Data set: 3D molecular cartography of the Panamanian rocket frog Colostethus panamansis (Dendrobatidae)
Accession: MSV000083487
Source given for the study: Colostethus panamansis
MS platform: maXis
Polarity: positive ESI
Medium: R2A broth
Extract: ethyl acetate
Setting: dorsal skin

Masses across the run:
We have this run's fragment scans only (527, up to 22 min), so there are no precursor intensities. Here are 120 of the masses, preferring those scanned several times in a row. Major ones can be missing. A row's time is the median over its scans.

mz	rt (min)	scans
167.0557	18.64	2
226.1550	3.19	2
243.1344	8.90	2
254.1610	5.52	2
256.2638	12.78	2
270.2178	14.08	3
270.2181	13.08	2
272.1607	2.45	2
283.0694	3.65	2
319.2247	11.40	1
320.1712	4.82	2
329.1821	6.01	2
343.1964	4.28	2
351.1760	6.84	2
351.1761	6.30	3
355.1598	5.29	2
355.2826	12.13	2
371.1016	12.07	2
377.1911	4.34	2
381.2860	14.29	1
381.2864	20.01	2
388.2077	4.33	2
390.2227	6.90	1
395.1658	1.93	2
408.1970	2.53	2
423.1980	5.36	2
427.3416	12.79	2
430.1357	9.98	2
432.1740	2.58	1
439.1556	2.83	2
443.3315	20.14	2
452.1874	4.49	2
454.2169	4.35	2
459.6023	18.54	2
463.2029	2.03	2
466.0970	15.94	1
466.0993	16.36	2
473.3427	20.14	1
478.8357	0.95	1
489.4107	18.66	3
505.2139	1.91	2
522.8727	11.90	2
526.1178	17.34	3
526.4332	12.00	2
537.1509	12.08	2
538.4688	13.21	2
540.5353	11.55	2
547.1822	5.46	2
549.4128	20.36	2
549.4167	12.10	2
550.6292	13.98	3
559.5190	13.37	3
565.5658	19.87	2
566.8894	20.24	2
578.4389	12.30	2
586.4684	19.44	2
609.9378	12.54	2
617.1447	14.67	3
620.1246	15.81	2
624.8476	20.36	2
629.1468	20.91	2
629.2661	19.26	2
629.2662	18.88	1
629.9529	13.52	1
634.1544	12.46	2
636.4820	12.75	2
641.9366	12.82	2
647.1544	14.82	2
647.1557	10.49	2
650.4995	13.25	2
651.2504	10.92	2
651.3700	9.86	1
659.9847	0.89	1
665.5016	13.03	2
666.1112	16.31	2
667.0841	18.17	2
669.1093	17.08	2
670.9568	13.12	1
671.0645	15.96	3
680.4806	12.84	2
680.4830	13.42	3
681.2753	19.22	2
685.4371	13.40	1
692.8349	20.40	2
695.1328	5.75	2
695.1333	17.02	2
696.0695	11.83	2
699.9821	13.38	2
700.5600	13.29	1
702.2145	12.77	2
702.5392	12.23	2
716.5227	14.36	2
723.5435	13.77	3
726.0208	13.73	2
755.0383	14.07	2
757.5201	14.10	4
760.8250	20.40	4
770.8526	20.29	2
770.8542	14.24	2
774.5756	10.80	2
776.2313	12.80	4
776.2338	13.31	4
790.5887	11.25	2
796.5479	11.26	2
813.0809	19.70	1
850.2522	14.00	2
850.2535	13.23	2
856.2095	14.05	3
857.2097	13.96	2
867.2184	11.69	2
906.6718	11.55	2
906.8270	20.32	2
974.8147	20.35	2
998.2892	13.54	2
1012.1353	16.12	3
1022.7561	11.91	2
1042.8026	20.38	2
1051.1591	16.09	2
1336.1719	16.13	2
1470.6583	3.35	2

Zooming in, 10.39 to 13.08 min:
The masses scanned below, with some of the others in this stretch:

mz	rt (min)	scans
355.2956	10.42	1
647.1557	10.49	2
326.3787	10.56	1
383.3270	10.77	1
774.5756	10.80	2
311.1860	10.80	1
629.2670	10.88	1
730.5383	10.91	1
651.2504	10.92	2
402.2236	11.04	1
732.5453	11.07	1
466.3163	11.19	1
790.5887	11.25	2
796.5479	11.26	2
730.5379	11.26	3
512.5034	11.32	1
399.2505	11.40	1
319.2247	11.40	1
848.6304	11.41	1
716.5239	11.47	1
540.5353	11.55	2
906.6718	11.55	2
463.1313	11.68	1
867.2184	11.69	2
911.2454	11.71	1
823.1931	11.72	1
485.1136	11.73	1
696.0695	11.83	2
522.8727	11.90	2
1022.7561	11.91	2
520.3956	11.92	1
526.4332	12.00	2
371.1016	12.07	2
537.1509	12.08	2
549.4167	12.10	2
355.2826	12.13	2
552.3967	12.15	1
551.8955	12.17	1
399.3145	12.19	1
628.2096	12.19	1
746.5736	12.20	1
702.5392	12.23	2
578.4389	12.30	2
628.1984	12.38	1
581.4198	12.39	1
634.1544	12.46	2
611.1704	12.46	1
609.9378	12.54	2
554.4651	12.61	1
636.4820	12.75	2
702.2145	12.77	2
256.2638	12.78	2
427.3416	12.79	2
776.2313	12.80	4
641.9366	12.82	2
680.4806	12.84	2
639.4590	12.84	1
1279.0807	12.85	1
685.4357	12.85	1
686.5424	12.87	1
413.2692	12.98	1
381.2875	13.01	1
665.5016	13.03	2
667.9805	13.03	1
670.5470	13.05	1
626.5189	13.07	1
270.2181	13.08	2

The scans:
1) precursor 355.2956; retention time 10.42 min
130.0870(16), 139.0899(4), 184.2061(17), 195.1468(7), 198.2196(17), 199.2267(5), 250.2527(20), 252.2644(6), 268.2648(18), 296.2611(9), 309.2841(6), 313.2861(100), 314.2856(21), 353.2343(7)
Losses from the precursor: C2H2O to 313.2861. Tentative formulas, best first: C20H39N2O3+, score 0.56. Top candidate: [M+H]+ of C20H38N2O3. Assuming C20H39N2O3+: assigned ions: 313.2861 C18H37N2O2+, 296.2611 C18H34NO2+, 268.2648 C17H34NO+, 250.2527 C17H32N+, 198.2196 C13H28N+, 184.2061 C12H26N+, 130.0870 C6H12NO2+.

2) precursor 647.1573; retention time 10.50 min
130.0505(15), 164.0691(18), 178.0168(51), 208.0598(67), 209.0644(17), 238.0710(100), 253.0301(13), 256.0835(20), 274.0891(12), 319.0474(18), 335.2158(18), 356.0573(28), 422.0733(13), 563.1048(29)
Tentative formulas, best first: C25H31N2O18+, score 0.09.

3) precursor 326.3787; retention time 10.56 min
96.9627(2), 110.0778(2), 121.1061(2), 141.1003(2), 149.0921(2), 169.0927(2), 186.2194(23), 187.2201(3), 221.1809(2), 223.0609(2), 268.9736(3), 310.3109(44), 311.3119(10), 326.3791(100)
Best ion formula, uncertain: C22H48N+.

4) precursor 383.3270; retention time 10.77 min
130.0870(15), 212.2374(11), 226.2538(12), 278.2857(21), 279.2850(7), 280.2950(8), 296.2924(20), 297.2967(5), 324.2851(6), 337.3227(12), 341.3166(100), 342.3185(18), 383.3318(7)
Best ion formula, uncertain: C22H43N2O3+. (p = 0.72).
Structure candidates for C22H42N2O3 [M+H]+, most likely first: CCCCC=CCCCCCCCCNCCCCC(NC(C)=O)C(=O)O (in silico): 0.17; other: 0.83
Peak formulas, by exact mass: 130.0870 C6H12NO2+; 212.2374 C14H30N+ (C8H13NO3 lost); 226.2538 C15H32N+ (C7H11NO3 lost); 278.2857 C19H36N+ (C3H7NO3 lost); 296.2924 C19H38NO+ (C3H5NO2 lost); 337.3227 C21H41N2O+ (CH2O2 lost); 341.3166 C20H41N2O2+ (C2H2O lost)

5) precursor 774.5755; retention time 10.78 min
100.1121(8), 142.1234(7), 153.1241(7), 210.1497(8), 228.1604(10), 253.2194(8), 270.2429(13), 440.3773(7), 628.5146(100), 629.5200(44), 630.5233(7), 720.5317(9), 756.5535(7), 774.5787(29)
[M+H]+ of C42H79NO11; a weak lead is Rhizoleucinoside, CCCCCCCC(CC(=O)NC(CO)CC(C)C)OC(=O)CC(CCCCCCC)OC(=O)CC(CCCCCCC)OC1OC(C)C(O)C(O)C1O or something close to it. (p = 0.56).
Peak formulas, by exact mass: 100.1121 C6H14N+; 142.1234 C8H16NO+; 210.1497 C12H20NO2+; 228.1604 C12H22NO3+; 270.2429 C16H32NO2+; 440.3773 C26H50NO4+; 628.5146 C36H70NO7+ (C6H10O4 lost); 720.5317 C38H74NO11+ (C4H6 lost); 756.5535 C42H78NO10+ (H2O lost); 774.5787 C42H80NO11+ precursor

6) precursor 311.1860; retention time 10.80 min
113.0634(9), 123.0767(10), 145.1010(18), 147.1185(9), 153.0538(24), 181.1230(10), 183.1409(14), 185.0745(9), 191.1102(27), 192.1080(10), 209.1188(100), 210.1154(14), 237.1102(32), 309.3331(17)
Best ion formula, uncertain: C17H27O5+. (p = 0.56).
Peak formulas, by exact mass: 145.1010 C11H13+ (C6H14O5 lost); 147.1185 C11H15+ (C6H12O5 lost); 153.0538 C8H9O3+ (C9H18O2 lost); 181.1230 C11H17O2+ (C6H10O3 lost); 209.1188 C12H17O3+ (C5H10O2 lost); 237.1102 C13H17O4+ (C4H10O lost)

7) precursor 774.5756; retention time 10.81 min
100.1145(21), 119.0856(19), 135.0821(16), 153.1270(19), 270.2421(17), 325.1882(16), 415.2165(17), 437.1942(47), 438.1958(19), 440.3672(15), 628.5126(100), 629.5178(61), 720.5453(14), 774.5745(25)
Best ion formula, uncertain: C42H80NO11+. (p = 0.57).
Structure candidates for C42H79NO11 [M+H]+, most likely first: Rhizoleucinoside, CCCCCCCC(CC(=O)NC(CO)CC(C)C)OC(=O)CC(CCCCCCC)OC(=O)CC(CCCCCCC)OC1OC(C)C(O)C(O)C1O: 0.29; other: 0.71
Peak formulas, by exact mass: 119.0856 C9H11+; 135.0821 C9H11O+; 153.1270 C10H17O+; 270.2421 C16H32NO2+; 628.5126 C36H70NO7+ (C6H10O4 lost); 629.5178 C40H69O5+; 720.5453 C42H74NO8+ (3 H2O lost); 774.5745 C42H80NO11+ precursor

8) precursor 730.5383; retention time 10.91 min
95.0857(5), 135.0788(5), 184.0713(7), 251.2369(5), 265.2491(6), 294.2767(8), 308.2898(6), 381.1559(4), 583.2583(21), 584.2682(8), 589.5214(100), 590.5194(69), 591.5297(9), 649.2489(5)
The ion is C40H77NO8P+. (p = 0.99).
Peak formulas, by exact mass: 95.0857 C7H11+; 135.0788 C9H11O+; 184.0713 C5H15NO4P+; 251.2369 C17H31O+; 294.2767 C19H36NO+; 589.5214 C38H69O4+ (C2H8NO4P lost)

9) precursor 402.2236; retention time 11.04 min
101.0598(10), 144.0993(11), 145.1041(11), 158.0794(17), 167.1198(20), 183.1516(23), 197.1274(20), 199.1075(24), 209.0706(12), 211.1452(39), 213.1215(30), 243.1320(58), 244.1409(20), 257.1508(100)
Fragments with one fitting formula: 167.1198 C9H15N2O+.

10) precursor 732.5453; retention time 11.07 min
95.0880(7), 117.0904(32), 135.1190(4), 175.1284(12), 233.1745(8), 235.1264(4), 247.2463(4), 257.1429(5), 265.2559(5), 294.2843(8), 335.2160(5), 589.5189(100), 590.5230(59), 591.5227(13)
Best ion formula, uncertain: C40H77NO8P+.

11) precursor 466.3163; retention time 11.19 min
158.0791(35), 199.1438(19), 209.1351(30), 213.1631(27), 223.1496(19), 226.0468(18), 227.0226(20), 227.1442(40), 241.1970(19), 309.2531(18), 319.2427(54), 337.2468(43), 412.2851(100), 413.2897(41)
The ion is C26H44NO6+. (p = 1.00). Class: Steroids and steroid derivatives.
Peak formulas, by exact mass: 213.1631 C16H21+; 223.1496 C17H19+; 227.1442 C16H19O+; 241.1970 C18H25+; 319.2427 C24H31+; 412.2851 C26H38NO3+ (3 H2O lost)

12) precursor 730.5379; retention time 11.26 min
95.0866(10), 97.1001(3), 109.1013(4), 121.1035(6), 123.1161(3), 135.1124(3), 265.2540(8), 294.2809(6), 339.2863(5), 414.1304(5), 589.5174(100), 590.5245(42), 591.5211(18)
phosphatidylethanolamine; PE 35:2; C40H76NO8P; [M+H]+.
Peak formulas, by exact mass: 95.0866 C7H11+; 265.2540 C18H33O+; 294.2809 C19H36NO+; 339.2863 C21H39O3+; 589.5174 C38H69O4+ (C2H8NO4P lost); 590.5245 C34H73NO4P+ (C6H4O4 lost)

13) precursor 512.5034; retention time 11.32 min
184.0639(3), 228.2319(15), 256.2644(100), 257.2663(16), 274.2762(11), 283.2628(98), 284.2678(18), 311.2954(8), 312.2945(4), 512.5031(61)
The ion is C32H66NO3+. (p = 0.99).
Peak formulas, by exact mass: 228.2319 C14H30NO+; 256.2644 C16H34NO+; 274.2762 C16H36NO2+; 283.2628 C18H35O2+; 311.2954 C20H39O2+; 512.5031 C32H66NO3+ precursor

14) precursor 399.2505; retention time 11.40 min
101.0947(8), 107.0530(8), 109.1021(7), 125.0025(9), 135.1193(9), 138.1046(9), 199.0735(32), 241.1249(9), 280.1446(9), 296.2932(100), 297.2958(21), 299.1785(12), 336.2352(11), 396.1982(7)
Best ion formula, uncertain: C18H40O7P+. A better scan would help confirm this.

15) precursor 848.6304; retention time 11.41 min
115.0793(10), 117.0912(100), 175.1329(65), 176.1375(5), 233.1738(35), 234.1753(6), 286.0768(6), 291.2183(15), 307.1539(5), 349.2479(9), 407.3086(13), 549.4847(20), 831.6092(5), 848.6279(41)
[M+NH4]+ of C42H86O15, probably CC(O)COC(C)COC(C)COC(C)COC(C)COC(C)COC(C)COC(C)COC(C)COC(C)COC(C)COC(C)COC(C)COC(C)CO. (p = 0.72). Class: Organooxygen compounds.
Structure candidates for C42H86O15 [M+NH4]+, most likely first: CC(O)COC(C)COC(C)COC(C)COC(C)COC(C)COC(C)COC(C)COC(C)COC(C)COC(C)COC(C)COC(C)COC(C)CO: 0.72; other: 0.28
Peak formulas, by exact mass: 117.0912 C6H13O2+; 175.1329 C9H19O3+; 233.1738 C12H25O4+; 286.0768 C8H16NO10+; 291.2183 C15H31O5+; 307.1539 C17H23O5+; 831.6092 C42H87O15+ (NH3 lost); 848.6279 C42H90NO15+ precursor

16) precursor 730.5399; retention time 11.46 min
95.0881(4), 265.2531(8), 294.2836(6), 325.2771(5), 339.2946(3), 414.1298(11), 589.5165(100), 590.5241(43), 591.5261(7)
Lipid: PE 35:2 (C40H76NO8P, [M+H]+). Sum composition; the individual chains are not resolved.
Peak formulas, by exact mass: 265.2531 C18H33O+; 589.5165 C38H69O4+ (C2H8NO4P lost); 590.5241 C34H73NO4P+ (C6H4O4 lost)

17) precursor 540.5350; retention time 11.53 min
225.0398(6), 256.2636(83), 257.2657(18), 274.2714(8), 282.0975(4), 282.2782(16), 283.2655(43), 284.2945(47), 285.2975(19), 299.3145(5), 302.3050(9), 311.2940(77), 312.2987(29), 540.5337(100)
The ion is C34H70NO3+. (p = 0.99).
Peak formulas, by exact mass: 256.2636 C16H34NO+; 274.2714 C16H36NO2+; 282.2782 C18H36NO+; 283.2655 C18H35O2+; 284.2945 C18H38NO+; 302.3050 C18H40NO2+; 311.2940 C20H39O2+; 540.5337 C34H70NO3+ precursor

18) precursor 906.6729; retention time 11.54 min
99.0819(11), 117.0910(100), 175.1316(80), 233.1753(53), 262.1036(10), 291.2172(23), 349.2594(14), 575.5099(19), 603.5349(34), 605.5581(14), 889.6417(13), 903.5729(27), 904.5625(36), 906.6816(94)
Best ion formula, uncertain: C45H96NO16+. (p = 0.54).
Structure candidates for C45H92O16 [M+NH4]+, most likely first: CC(O)COC(C)COC(C)COC(C)COC(C)COC(C)COC(C)COC(C)COC(C)COC(C)COC(C)COC(C)COC(C)COC(C)COC(C)CO: 0.19; other: 0.81
Peak formulas, by exact mass: 99.0819 C6H11O+; 117.0910 C6H13O2+; 175.1316 C9H19O3+; 233.1753 C12H25O4+; 291.2172 C15H31O5+; 349.2594 C18H37O6+; 889.6417 C45H93O16+ (NH3 lost); 906.6816 C45H96NO16+ precursor

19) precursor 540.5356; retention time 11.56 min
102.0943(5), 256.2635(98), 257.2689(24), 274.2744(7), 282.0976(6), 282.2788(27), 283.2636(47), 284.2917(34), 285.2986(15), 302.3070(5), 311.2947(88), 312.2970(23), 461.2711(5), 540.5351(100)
The ion is C34H70NO3+. (p = 0.99).
Peak formulas, by exact mass: 256.2635 C16H34NO+; 274.2744 C16H36NO2+; 282.2788 C18H36NO+; 283.2636 C18H35O2+; 284.2917 C18H38NO+; 302.3070 C18H40NO2+; 311.2947 C20H39O2+; 540.5351 C34H70NO3+ precursor

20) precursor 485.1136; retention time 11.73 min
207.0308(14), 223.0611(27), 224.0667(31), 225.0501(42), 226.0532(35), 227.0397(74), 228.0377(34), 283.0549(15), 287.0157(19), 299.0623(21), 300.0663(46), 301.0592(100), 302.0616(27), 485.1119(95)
Likely siloxane background ion. (p = 0.88)

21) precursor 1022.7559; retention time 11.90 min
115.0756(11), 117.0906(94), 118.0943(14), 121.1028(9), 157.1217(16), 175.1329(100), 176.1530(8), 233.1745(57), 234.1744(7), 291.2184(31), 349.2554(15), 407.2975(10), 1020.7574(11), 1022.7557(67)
[M+NH4]+ of C51H104O18, probably CC(O)COC(C)COC(C)COC(C)COC(C)COC(C)COC(C)COC(C)COC(C)COC(C)COC(C)COC(C)COC(C)COC(C)COC(C)COC(C)COC(C)CO. (p = 0.71).
Structure candidates for C51H104O18 [M+NH4]+, most likely first: CC(O)COC(C)COC(C)COC(C)COC(C)COC(C)COC(C)COC(C)COC(C)COC(C)COC(C)COC(C)COC(C)COC(C)COC(C)COC(C)COC(C)CO: 0.71; other: 0.29
Peak formulas, by exact mass: 115.0756 C6H11O2+; 117.0906 C6H13O2+; 121.1028 C9H13+; 157.1217 C9H17O2+; 175.1329 C9H19O3+; 233.1745 C12H25O4+; 291.2184 C15H31O5+; 1022.7557 C51H108NO18+ precursor

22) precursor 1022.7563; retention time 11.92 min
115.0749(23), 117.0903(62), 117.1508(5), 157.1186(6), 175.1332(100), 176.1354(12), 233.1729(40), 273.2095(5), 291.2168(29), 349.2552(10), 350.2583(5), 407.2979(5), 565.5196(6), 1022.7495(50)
[M+NH4]+ of C51H104O18, probably CC(O)COC(C)COC(C)COC(C)COC(C)COC(C)COC(C)COC(C)COC(C)COC(C)COC(C)COC(C)COC(C)COC(C)COC(C)COC(C)COC(C)CO. (p = 0.71).
Structure candidates for C51H104O18 [M+NH4]+, most likely first: CC(O)COC(C)COC(C)COC(C)COC(C)COC(C)COC(C)COC(C)COC(C)COC(C)COC(C)COC(C)COC(C)COC(C)COC(C)COC(C)COC(C)CO: 0.71; other: 0.29
Peak formulas, by exact mass: 115.0749 C6H11O2+; 117.0903 C6H13O2+; 175.1332 C9H19O3+; 233.1729 C12H25O4+; 291.2168 C15H31O5+; 1022.7495 C51H108NO18+ precursor

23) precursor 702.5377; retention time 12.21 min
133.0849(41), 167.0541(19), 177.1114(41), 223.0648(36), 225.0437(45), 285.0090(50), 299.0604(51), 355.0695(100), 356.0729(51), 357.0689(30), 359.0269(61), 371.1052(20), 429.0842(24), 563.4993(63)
No confident match or formula.

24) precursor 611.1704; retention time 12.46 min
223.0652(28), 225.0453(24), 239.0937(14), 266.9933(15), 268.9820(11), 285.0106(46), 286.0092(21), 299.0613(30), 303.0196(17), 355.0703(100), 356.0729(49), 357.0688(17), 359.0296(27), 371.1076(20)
Likely siloxane background ion. (p = 0.95)

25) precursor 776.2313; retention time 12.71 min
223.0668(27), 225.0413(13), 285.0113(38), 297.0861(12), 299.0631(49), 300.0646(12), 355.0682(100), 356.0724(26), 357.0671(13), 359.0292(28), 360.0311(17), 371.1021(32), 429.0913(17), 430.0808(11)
Likely siloxane background ion. (p = 0.95)

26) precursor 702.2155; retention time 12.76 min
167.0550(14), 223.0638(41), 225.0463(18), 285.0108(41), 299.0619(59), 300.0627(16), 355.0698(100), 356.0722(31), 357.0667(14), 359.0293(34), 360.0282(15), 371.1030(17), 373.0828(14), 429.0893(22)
Likely siloxane background ion. (p = 0.95)

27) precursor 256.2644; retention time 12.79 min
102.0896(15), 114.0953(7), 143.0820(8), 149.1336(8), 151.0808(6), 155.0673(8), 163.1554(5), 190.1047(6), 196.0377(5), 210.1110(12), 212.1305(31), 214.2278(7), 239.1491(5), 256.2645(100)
Unassigned.

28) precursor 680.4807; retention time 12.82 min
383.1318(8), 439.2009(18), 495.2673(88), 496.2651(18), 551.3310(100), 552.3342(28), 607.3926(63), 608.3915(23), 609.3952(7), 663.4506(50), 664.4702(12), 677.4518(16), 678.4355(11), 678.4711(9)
Best ion formula, uncertain: C42H67NO4P+. (p = 0.86).
Peak formulas, by exact mass: 439.2009 C26H32O4P+; 495.2673 C30H40O4P+ (C12H27N lost); 496.2651 C29H39NO4P+ (C13H28 lost); 551.3310 C34H48O4P+ (C8H19N lost); 607.3926 C38H56O4P+ (C4H11N lost); 608.3915 C37H55NO4P+ (C5H12 lost); 663.4506 C42H64O4P+ (NH3 lost)

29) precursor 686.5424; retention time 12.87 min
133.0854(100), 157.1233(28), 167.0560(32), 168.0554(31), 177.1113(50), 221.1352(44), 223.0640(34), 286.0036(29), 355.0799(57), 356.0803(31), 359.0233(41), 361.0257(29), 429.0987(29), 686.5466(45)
Best ion formula, uncertain: C35H76NO11+.

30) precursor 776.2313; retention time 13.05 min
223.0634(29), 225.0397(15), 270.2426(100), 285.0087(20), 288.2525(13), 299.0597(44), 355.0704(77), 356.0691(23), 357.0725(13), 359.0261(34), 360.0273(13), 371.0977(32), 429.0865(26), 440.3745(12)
Likely siloxane background ion. A better scan would help confirm this. (p = 0.68)

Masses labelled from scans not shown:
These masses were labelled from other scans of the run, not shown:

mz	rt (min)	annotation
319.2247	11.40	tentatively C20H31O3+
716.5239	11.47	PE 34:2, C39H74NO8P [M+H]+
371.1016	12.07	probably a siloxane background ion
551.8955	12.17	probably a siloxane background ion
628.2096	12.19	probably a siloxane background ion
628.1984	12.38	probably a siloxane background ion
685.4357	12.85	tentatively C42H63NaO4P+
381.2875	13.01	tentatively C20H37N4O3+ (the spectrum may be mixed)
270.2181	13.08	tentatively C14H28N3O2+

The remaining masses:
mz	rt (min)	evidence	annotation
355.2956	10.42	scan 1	unlabelled
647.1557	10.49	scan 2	unlabelled
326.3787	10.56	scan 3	tentatively C22H48N+
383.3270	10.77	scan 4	tentatively C22H43N2O3+
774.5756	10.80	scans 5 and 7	tentatively Rhizoleucinoside or an isomer, C42H79NO11 [M+H]+
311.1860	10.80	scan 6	tentatively C17H27O5+
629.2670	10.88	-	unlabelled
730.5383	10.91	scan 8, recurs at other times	C40H77NO8P+ (perhaps background, or a peak's tail)
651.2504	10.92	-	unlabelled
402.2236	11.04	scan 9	unlabelled
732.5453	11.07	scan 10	perhaps an isotope peak of C40H77NO8P+
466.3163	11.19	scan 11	C26H44NO6+
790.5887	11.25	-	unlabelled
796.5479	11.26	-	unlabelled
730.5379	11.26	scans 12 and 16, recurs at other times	PE 35:2, C40H76NO8P [M+H]+ (perhaps background, or a peak's tail)
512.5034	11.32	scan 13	C32H66NO3+
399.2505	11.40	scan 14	tentatively C18H40O7P+
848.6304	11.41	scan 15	likely CC(O)COC(C)COC(C)COC(C)COC(C)COC(C)COC(C)COC(C)COC(C)COC(C)COC(C)COC(C)COC(C)COC(C)CO, C42H86O15 [M+NH4]+, usually a lab contaminant
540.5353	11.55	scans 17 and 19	C34H70NO3+
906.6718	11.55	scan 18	tentatively C45H96NO16+
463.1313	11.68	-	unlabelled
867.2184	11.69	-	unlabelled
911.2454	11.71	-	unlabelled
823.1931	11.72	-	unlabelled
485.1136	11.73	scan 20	probably a siloxane background ion
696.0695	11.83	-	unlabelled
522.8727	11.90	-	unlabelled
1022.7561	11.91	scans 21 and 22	likely CC(O)COC(C)COC(C)COC(C)COC(C)COC(C)COC(C)COC(C)COC(C)COC(C)COC(C)COC(C)COC(C)COC(C)COC(C)COC(C)COC(C)CO, C51H104O18 [M+NH4]+, usually a lab contaminant
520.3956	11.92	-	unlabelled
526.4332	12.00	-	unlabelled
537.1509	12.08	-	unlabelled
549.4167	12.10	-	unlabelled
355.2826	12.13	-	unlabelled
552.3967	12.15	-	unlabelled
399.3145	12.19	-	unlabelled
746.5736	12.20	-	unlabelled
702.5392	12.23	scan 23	unlabelled
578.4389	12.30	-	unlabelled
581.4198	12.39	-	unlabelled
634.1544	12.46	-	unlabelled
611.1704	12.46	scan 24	probably a siloxane background ion
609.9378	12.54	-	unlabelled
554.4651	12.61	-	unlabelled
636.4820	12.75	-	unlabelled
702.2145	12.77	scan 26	probably a siloxane background ion
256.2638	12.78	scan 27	unlabelled
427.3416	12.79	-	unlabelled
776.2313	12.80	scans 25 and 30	probably a siloxane background ion
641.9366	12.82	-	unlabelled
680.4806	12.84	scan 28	tentatively C42H67NO4P+
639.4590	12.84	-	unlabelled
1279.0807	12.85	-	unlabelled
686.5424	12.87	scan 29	tentatively C35H76NO11+
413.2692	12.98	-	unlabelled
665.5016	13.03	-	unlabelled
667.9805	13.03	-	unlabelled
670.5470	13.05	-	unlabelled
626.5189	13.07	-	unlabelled